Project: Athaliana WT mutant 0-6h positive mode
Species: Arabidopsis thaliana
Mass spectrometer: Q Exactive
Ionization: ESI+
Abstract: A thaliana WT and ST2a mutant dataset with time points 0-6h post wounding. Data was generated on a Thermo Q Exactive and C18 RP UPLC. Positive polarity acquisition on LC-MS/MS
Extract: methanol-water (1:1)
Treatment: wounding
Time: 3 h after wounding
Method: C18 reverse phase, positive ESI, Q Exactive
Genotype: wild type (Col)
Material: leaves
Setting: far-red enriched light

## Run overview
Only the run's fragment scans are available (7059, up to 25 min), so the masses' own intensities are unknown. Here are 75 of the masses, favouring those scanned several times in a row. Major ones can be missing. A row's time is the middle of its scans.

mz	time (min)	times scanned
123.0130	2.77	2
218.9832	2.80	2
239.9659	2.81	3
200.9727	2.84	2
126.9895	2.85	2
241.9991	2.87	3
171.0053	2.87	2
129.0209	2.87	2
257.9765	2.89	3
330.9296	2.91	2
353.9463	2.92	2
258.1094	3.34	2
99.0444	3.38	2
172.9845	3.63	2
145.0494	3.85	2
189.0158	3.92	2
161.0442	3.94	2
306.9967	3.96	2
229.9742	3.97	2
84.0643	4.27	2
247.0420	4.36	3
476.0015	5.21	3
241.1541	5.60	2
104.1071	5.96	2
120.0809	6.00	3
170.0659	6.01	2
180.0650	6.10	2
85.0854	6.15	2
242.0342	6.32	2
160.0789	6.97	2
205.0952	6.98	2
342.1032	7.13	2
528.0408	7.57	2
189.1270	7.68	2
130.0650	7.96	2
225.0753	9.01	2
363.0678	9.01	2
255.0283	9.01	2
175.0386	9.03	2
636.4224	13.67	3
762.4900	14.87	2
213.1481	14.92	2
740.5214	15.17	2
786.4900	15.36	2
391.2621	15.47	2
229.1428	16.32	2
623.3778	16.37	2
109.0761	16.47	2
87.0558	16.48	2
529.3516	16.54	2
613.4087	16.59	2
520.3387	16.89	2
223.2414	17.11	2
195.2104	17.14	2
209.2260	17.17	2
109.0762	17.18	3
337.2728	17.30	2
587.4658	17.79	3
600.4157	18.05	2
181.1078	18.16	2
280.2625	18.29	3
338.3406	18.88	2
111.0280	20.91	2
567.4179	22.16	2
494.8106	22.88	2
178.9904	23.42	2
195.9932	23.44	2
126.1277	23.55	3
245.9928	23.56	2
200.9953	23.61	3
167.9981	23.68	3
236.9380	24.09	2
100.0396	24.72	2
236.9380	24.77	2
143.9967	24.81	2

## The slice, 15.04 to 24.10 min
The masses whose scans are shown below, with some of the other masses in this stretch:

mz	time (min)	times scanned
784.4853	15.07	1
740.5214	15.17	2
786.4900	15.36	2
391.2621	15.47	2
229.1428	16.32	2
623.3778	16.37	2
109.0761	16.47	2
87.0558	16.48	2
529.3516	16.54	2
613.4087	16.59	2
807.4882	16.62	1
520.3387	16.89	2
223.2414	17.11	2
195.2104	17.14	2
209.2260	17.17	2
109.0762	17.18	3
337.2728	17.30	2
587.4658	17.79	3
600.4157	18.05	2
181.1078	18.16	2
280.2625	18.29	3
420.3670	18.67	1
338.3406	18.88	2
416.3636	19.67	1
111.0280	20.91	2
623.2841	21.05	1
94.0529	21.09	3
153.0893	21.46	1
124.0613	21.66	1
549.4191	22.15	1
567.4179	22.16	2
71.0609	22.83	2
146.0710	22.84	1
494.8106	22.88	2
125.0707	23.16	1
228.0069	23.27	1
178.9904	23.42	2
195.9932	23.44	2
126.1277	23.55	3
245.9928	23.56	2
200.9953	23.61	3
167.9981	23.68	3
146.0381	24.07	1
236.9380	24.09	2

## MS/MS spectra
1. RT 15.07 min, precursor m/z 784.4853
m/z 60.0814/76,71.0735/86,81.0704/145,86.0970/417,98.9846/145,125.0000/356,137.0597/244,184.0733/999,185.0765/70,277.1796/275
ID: Low-mass fragments fit 86.0970 C5H12N+, 81.0704 C6H9+, 60.0814 C3H10N+.

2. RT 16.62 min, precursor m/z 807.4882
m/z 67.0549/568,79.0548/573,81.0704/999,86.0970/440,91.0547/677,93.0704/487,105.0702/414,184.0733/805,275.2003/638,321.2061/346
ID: Low-mass fragments fit 105.0702 C8H9+, 93.0704 C7H9+, 91.0547 C7H7+, 86.0970 C5H12N+, 81.0704 C6H9+, 79.0548 C6H7+, 67.0549 C5H7+. Commonly read as 91.0547 (benzyl or tropylium), though other structures fit.

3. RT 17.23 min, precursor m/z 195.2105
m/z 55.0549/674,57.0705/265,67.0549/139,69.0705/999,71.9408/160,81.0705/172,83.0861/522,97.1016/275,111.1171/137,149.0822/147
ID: Low-mass fragments fit 111.1171 C8H15+, 97.1016 C7H13+, 83.0861 C6H11+, 81.0705 C6H9+, 69.0705 C5H9+, 67.0549 C5H7+, 57.0705 C4H9+, 55.0549 C4H7+.

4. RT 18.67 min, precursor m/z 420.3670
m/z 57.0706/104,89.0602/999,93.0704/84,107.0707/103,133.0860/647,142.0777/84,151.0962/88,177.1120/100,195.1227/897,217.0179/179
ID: Ion formula probably C23H50NO5+. This ion alone may not settle the call.
Assigned peaks: 57.0706 = C4H9+ | 93.0704 = C7H9+ | 107.0707 = C4H11O3+ | 151.0962 = C6H15O4+ | 195.1227 = C8H19O5+

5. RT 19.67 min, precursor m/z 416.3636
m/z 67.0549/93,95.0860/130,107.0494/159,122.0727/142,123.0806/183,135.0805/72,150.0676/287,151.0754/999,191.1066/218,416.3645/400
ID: Low-mass fragments fit 107.0494 C7H7O+, 95.0860 C7H11+, 67.0549 C5H7+.

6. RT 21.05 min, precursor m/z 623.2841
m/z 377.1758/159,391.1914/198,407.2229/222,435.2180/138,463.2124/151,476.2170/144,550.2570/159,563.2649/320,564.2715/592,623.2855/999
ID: Precursor loses C2H4O2 to 563.2649. Formula candidates: C33H44NaO10+ 0.14.

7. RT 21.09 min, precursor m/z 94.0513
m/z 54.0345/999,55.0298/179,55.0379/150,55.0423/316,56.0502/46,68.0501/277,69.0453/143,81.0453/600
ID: Low-mass fragments fit 81.0453 C4H5N2+, 55.0298 C2H3N2+, 54.0345 C3H4N+.

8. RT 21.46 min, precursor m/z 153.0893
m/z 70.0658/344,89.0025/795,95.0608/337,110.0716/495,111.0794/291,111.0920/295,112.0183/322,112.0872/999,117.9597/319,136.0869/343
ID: Precursor loses C2H2O to 111.0794. Low-mass fragments fit 136.0869 C7H10N3+, 112.0872 C5H10N3+, 111.0920 C6H11N2+, 110.0716 C5H8N3+, 95.0608 C5H7N2+. Commonly read as 110.0716 (histidine immonium), though other structures fit.

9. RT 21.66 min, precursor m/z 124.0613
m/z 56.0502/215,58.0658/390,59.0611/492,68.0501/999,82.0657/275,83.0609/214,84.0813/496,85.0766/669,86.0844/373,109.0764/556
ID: Low-mass fragments fit 85.0766 C4H9N2+, 59.0611 C2H7N2+, 58.0658 C3H8N+, 56.0502 C3H6N+.

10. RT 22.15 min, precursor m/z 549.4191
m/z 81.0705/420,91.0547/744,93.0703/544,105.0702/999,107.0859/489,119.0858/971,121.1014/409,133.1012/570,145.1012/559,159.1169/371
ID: Low-mass fragments fit 159.1169 C12H15+, 145.1012 C11H13+, 133.1012 C10H13+, 121.1014 C9H13+, 119.0858 C9H11+, 107.0859 C8H11+, 105.0702 C8H9+, 93.0703 C7H9+, 91.0547 C7H7+, 81.0705 C6H9+. Commonly read as 91.0547 (benzyl or tropylium), though other structures fit. Formula candidates: C39H53N2+ 0.48.

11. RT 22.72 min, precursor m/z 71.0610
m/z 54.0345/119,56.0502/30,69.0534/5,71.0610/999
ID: C3H7N2+; most likely C3H6N2 as [M+H]+. No structure assigned.
Chance of each structure for C3H6N2 [M+H]+: Aminopropionitrile, N#CCCN, p=0.17 | 2-Imidazoline, C1=NCCN1, p=0.04 | not listed, p=0.79
Assigned peaks: 54.0345 = C3H4N+ (loss of NH3) | 71.0610 = C3H7N2+ precursor

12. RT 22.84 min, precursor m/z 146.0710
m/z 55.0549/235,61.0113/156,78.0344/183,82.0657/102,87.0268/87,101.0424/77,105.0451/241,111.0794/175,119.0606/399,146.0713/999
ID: Ion formula C8H8N3+; adduct and structure open.

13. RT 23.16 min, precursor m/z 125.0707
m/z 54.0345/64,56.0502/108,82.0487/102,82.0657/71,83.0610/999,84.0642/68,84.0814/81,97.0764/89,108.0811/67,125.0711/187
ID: C6H9N2O+; most likely C6H8N2O as [M+H]+. No structure assigned.
Assigned peaks: 54.0345 = C3H4N+ (loss of C3H5NO) | 56.0502 = C3H6N+ (loss of C3H3NO) | 82.0657 = C5H8N+ (loss of HNCO) | 83.0610 = C4H7N2+ (loss of C2H2O) | 97.0764 = C5H9N2+ (loss of CO) | 125.0711 = C6H9N2O+ precursor

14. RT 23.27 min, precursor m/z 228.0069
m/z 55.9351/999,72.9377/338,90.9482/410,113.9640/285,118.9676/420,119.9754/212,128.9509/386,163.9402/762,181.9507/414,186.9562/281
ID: Likely inorganic or metal-containing ion.

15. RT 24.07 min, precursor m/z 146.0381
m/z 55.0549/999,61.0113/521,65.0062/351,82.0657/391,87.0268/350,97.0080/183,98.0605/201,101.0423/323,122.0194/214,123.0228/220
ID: Low-mass fragments fit 98.0605 C5H8NO+, 82.0657 C5H8N+, 55.0549 C4H7+.

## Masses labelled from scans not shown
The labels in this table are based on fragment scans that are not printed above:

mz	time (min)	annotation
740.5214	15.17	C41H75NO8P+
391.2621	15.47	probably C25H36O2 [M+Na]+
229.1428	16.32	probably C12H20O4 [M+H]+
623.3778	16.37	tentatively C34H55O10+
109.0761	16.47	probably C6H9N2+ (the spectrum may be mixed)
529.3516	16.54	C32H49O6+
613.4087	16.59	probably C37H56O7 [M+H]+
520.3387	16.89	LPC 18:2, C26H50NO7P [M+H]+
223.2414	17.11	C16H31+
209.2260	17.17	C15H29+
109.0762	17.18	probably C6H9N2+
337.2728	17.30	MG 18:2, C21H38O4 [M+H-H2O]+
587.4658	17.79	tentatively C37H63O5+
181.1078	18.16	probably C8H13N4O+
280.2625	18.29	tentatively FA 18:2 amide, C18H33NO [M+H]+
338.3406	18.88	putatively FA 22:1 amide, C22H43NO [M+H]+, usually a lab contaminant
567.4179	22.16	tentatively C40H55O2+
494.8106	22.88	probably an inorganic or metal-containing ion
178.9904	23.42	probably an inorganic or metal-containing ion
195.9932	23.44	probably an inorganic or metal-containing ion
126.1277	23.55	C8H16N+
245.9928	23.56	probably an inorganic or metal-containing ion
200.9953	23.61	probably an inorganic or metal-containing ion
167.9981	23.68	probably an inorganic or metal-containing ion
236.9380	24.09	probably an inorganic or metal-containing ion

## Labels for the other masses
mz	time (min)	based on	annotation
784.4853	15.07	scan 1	unlabelled
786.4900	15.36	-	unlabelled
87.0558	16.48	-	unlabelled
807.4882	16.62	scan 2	unlabelled
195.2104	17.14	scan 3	unlabelled
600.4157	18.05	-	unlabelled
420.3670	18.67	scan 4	tentatively C23H50NO5+
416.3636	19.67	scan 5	unlabelled
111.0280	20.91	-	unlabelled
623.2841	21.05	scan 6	unlabelled
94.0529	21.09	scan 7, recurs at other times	unlabelled (perhaps background, or a peak's tail)
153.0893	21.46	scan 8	unlabelled
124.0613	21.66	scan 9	unlabelled
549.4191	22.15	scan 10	unlabelled
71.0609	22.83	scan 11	probably C3H6N2 [M+H]+
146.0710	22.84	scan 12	probably C8H8N3+
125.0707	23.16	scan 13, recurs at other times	probably C6H8N2O [M+H]+ (perhaps background, or a peak's tail)
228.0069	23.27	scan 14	probably an inorganic or metal-containing ion
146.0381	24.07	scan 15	unlabelled